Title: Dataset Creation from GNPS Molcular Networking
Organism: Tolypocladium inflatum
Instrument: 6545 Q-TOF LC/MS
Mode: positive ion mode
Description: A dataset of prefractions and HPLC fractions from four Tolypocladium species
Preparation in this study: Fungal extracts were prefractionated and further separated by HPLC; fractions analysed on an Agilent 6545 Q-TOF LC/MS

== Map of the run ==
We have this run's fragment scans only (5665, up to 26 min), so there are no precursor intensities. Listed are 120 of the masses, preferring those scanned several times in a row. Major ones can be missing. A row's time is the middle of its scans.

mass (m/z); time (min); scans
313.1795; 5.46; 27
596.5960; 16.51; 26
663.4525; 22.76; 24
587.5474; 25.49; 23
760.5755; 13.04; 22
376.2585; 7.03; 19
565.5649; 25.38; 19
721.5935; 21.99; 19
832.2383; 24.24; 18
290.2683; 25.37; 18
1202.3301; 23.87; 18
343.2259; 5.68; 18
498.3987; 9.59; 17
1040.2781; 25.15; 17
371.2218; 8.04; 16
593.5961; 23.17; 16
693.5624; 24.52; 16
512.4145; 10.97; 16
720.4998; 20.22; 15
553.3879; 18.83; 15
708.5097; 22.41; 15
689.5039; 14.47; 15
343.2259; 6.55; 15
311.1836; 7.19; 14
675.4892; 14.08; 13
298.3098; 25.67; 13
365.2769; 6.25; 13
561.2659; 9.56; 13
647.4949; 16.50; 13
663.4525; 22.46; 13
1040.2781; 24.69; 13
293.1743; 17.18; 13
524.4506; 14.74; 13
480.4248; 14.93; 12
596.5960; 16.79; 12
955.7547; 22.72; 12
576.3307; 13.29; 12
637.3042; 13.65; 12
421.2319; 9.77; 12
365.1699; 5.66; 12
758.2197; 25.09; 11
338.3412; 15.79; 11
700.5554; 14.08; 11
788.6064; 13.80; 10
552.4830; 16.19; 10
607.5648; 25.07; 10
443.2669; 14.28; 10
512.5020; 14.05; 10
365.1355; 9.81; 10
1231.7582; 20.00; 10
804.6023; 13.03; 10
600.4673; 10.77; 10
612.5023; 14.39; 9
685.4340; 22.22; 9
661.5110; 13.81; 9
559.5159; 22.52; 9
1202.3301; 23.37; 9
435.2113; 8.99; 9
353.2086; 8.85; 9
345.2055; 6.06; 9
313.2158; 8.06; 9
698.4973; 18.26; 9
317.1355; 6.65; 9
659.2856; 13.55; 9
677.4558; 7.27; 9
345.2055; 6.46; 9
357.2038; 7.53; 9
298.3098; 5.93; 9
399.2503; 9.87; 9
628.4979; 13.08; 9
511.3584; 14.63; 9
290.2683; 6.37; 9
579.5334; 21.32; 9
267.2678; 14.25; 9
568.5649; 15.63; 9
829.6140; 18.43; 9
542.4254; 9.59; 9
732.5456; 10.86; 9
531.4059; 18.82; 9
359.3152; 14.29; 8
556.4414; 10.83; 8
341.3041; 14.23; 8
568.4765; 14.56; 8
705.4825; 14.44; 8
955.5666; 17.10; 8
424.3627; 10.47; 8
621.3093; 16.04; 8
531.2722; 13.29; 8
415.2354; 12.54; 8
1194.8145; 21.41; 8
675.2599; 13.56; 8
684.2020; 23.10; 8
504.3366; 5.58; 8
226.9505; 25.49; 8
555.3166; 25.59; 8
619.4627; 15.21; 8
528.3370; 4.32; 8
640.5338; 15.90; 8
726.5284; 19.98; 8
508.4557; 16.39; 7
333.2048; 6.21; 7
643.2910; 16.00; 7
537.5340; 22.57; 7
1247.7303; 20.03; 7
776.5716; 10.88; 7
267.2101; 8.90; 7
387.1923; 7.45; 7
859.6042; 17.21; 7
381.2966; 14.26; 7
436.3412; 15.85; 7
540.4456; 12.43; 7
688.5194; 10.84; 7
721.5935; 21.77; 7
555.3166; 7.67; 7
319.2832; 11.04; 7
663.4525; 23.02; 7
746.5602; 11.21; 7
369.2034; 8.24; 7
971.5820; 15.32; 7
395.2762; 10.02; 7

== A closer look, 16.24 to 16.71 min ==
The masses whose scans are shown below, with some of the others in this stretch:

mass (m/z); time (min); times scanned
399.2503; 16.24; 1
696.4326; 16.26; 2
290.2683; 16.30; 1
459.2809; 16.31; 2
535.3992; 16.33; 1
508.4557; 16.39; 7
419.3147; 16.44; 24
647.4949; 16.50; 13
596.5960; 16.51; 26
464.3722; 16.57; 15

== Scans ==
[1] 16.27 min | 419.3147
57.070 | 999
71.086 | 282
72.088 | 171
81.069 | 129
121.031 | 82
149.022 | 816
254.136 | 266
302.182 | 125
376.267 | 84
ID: Tentatively Diisononyl phthalate, CC(C)CCCCCCOC(=O)c1ccccc1C(=O)OCCCCCCC(C)C or a related isomer (C26H42O4, [M+H]+). Likely class: Benzene and substituted derivatives. This scan alone may not settle the call.
Candidates for C26H42O4 [M+H]+, with the chance of each: Diisononyl phthalate, CC(C)CCCCCCOC(=O)c1ccccc1C(=O)OCCCCCCC(C)C: 0.34; Bis(3,5,5-trimethylhexyl) phthalate, CC(CCOC(=O)c1ccccc1C(=O)OCCC(C)CC(C)(C)C)CC(C)(C)C: 0.08; CC(C)CCCCCCCOC(=O)c1ccccc1C(=O)OCCCCCC(C)C: 0.06; Dinonyl phthalate, CCCCCCCCCOC(=O)c1ccccc1C(=O)OCCCCCCCCC: 0.03; bis(2,6-dimethylheptyl) benzene-1,2-dicarboxylate, CC(C)CCCC(C)COC(=O)c1ccccc1C(=O)OCC(C)CCCC(C)C: 0.03; something else: 0.46
Peak assignments: m/z 57.070 C4H9+; m/z 71.086 C5H11+; m/z 81.069 C6H9+

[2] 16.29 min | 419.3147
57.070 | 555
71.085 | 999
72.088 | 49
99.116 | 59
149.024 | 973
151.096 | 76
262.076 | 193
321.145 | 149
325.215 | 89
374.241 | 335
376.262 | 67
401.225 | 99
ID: Likely formula C26H42O4 ([M+H]+, ion C26H43O4+). Likely class: Benzene and substituted derivatives.
Peak assignments: m/z 57.070 C4H9+; m/z 71.085 C5H11+; m/z 99.116 C7H15+; m/z 149.024 C8H5O3+; m/z 151.096 C6H15O4+

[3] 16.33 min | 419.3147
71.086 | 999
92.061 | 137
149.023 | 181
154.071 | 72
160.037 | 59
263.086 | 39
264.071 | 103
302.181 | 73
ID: Ion formula probably C26H43O4+.
Candidates for C26H42O4 [M+H]+, with the chance of each: Bis(3,5,5-trimethylhexyl) phthalate, CC(CCOC(=O)c1ccccc1C(=O)OCCC(C)CC(C)(C)C)CC(C)(C)C: 0.16; Diisononyl phthalate, CC(C)CCCCCCOC(=O)c1ccccc1C(=O)OCCCCCCC(C)C: 0.11; something else: 0.73
Peak assignments: m/z 71.086 C5H11+; m/z 149.023 C8H5O3+

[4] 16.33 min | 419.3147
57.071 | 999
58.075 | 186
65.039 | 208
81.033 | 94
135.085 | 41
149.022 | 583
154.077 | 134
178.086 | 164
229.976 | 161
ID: Likely formula C26H42O4 ([M+H]+, ion C26H43O4+). Likely class: Benzene and substituted derivatives.
Candidates for C26H42O4 [M+H]+, with the chance of each: Diisononyl phthalate, CC(C)CCCCCCOC(=O)c1ccccc1C(=O)OCCCCCCC(C)C: 0.25; Bis(3,5,5-trimethylhexyl) phthalate, CC(CCOC(=O)c1ccccc1C(=O)OCCC(C)CC(C)(C)C)CC(C)(C)C: 0.09; CC(C)CCCCCCCCOC(=O)c1ccccc1C(=O)OCCCCC(C)C: 0.09; CC(C)CCCCCCCOC(=O)c1ccccc1C(=O)OCCCCCC(C)C: 0.07; Octyl decyl phthalate, CCCCCCCCCCOC(=O)c1ccccc1C(=O)OCCCCCCCC: 0.05; something else: 0.45
Peak assignments: m/z 57.071 C4H9+; m/z 65.039 C5H5+; m/z 81.033 C5H5O+; m/z 149.022 C8H5O3+; m/z 154.077 C12H10+•

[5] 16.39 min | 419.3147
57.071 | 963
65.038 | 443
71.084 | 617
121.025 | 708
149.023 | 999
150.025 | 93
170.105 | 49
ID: [M+H]+, C26H42O4, CC(C)CCCCCCOC(=O)c1ccccc1C(=O)OCCCCCCC(C)C, Diisononyl phthalate [level 2] No standard was run, so an isomer is possible. Class: Benzene and substituted derivatives.
Peak assignments: m/z 57.071 C4H9+; m/z 65.038 C5H5+; m/z 149.023 C8H5O3+

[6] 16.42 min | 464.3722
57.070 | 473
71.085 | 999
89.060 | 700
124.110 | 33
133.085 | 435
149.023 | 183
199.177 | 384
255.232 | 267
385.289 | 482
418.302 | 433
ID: Composition C28H50NO4+; not identified further.
Candidates for C28H46O4 [M+NH4]+, with the chance of each: Didecyl phthalate, CCCCCCCCCCOC(=O)c1ccccc1C(=O)OCCCCCCCCCC: 0.45; something else: 0.55
Peak assignments: m/z 57.070 C4H9+; m/z 71.085 C5H11+; m/z 149.023 C8H5O3+; m/z 255.232 C16H31O2+

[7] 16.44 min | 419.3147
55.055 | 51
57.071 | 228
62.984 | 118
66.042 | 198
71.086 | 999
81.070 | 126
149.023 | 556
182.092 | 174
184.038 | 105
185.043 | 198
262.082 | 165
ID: Likely formula C26H42O4 ([M+H]+, ion C26H43O4+). Likely class: Benzene and substituted derivatives.
Peak assignments: m/z 55.055 C4H7+; m/z 57.071 C4H9+; m/z 71.086 C5H11+; m/z 81.070 C6H9+; m/z 149.023 C8H5O3+

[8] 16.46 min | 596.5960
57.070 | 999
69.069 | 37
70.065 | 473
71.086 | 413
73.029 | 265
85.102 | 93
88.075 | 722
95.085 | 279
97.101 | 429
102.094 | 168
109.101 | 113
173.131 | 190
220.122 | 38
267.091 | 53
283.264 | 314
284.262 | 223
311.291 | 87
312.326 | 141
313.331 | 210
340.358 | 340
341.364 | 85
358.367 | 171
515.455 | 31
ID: Composition C38H78NO3+; not identified further.
Peak assignments: m/z 57.070 C4H9+; m/z 71.086 C5H11+; m/z 73.029 C3H5O2+; m/z 85.102 C6H13+; m/z 95.085 C7H11+; m/z 97.101 C7H13+; m/z 109.101 C8H13+; m/z 283.264 C18H35O2+; m/z 312.326 C20H42NO+; m/z 340.358 C22H46NO+; m/z 358.367 C22H48NO2+

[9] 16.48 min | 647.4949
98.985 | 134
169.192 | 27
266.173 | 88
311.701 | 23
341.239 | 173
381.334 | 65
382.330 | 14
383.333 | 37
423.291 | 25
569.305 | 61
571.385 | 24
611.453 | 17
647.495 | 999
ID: Likely formula C36H68N2O6 ([M+Na]+, ion C36H68N2NaO6+). This scan alone may not settle the call.
Peak assignments: m/z 341.239 C16H34N2NaO4+; m/z 647.495 precursor

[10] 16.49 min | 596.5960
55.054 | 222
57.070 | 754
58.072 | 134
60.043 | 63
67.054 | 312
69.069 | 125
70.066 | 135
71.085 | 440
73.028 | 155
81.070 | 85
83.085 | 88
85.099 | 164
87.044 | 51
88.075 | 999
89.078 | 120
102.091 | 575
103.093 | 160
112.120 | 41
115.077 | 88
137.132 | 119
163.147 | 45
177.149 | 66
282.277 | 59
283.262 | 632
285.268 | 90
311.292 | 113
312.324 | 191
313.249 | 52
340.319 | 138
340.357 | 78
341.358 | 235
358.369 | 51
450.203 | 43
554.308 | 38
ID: Composition C38H78NO3+; not identified further.
Peak assignments: m/z 55.054 C4H7+; m/z 57.070 C4H9+; m/z 67.054 C5H7+; m/z 69.069 C5H9+; m/z 71.085 C5H11+; m/z 73.028 C3H5O2+; m/z 81.070 C6H9+; m/z 83.085 C6H11+; m/z 87.044 C4H7O2+; m/z 137.132 C10H17+; m/z 177.149 C9H21O3+; m/z 283.262 C18H35O2+; m/z 312.324 C20H42NO+; m/z 340.319 C21H42NO2+; m/z 340.357 C22H46NO+; m/z 358.369 C22H48NO2+

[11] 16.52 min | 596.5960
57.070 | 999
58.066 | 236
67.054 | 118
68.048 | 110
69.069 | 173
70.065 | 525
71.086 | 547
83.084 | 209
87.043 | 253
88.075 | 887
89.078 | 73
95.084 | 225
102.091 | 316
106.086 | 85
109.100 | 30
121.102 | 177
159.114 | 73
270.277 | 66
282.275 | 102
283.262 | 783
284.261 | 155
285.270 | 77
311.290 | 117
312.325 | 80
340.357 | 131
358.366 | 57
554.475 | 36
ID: Composition C38H78NO3+; not identified further.
Peak assignments: m/z 57.070 C4H9+; m/z 67.054 C5H7+; m/z 69.069 C5H9+; m/z 71.086 C5H11+; m/z 83.084 C6H11+; m/z 87.043 C4H7O2+; m/z 121.102 C9H13+; m/z 270.277 C17H36NO+; m/z 283.262 C18H35O2+; m/z 312.325 C20H42NO+; m/z 340.357 C22H46NO+; m/z 358.366 C22H48NO2+

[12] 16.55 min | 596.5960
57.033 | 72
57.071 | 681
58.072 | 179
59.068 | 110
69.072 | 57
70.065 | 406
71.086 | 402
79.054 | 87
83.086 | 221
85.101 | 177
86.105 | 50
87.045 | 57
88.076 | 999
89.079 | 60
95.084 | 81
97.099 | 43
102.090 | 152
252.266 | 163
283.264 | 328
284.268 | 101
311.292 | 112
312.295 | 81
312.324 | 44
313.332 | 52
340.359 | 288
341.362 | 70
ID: Composition C38H78NO3+; not identified further.
Peak assignments: m/z 57.033 C3H5O+; m/z 57.071 C4H9+; m/z 71.086 C5H11+; m/z 79.054 C6H7+; m/z 83.086 C6H11+; m/z 85.101 C6H13+; m/z 283.264 C18H35O2+; m/z 312.324 C20H42NO+

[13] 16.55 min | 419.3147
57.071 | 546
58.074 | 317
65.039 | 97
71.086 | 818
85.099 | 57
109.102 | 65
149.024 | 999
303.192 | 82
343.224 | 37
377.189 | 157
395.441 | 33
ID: Diisononyl phthalate, C26H42O4, [M+H]+, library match (level 2). SMILES CC(C)CCCCCCOC(=O)c1ccccc1C(=O)OCCCCCCC(C)C A positional isomer or stereoisomer could give the same spectrum. Compound class: Benzene and substituted derivatives.
Peak assignments: m/z 57.071 C4H9+; m/z 65.039 C5H5+; m/z 71.086 C5H11+; m/z 149.024 C8H5O3+

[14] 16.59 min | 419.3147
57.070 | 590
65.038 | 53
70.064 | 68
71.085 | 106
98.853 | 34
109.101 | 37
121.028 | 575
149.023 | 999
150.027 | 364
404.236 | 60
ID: [M+H]+ of C26H42O4. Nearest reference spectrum Diisononyl phthalate, CC(C)CCCCCCOC(=O)c1ccccc1C(=O)OCCCCCCC(C)C; the fit is partial, so an isomer is as likely. Compound class: Benzenoids / Benzene and substituted derivatives.
Peak assignments: m/z 57.070 C4H9+; m/z 65.038 C5H5+; m/z 71.085 C5H11+; m/z 121.028 C7H5O2+; m/z 149.023 C8H5O3+

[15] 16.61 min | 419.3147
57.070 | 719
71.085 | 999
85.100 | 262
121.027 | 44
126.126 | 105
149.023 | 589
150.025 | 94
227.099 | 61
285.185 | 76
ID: Putatively Diisononyl phthalate (C26H42O4, [M+H]+): C(C)(C)CCCCCCOC(=O)c1ccccc1C(=O)OCCCCCCC(C)C Regioisomers cannot be ruled out by MS2. Class: Benzene and substituted derivatives.
Peak assignments: m/z 57.070 C4H9+; m/z 71.085 C5H11+; m/z 149.023 C8H5O3+

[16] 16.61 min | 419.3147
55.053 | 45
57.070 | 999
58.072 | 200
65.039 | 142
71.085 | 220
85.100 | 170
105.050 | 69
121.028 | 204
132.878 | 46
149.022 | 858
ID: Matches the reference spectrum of Diisononyl phthalate. Formula C26H42O4, ion [M+H]+, structure CC(C)CCCCCCOC(=O)c1ccccc1C(=O)OCCCCCCC(C)C. Isomers are not excluded. Compound class: Benzenoids / Benzene and substituted derivatives.
Peak assignments: m/z 57.070 C4H9+; m/z 65.039 C5H5+; m/z 71.085 C5H11+; m/z 85.100 C6H13+; m/z 121.028 C7H5O2+

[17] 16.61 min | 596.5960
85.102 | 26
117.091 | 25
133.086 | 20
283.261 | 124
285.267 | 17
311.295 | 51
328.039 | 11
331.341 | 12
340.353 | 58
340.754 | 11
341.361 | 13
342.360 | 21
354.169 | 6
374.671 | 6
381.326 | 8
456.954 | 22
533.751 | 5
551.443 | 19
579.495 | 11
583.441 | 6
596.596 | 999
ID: Composition C38H78NO3+; not identified further. This scan alone may not settle the call.

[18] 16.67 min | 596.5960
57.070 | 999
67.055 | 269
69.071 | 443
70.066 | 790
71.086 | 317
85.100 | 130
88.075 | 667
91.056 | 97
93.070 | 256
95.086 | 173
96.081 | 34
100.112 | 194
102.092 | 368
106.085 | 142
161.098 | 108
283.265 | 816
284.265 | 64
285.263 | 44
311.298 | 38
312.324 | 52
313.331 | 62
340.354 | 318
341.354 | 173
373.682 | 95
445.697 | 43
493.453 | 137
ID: Composition C38H78NO3+; not identified further.
Peak assignments: m/z 57.070 C4H9+; m/z 67.055 C5H7+; m/z 69.071 C5H9+; m/z 71.086 C5H11+; m/z 85.100 C6H13+; m/z 93.070 C7H9+; m/z 95.086 C7H11+; m/z 312.324 C20H42NO+

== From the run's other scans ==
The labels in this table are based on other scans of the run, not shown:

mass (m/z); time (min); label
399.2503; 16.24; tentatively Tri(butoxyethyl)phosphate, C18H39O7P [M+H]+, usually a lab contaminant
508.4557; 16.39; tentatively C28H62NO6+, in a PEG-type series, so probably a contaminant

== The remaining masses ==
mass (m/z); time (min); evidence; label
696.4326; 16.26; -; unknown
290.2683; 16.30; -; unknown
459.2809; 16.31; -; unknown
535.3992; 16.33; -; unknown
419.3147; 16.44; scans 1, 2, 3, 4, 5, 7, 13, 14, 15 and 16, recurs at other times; putatively Diisononyl phthalate or an isomer, C26H42O4 [M+H]+, usually a lab contaminant (perhaps background, or a peak's tail)
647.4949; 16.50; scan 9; probably C36H68N2O6 [M+Na]+
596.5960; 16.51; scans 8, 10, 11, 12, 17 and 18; C38H78NO3+
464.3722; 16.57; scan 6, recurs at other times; C28H50NO4+ (perhaps background, or a peak's tail)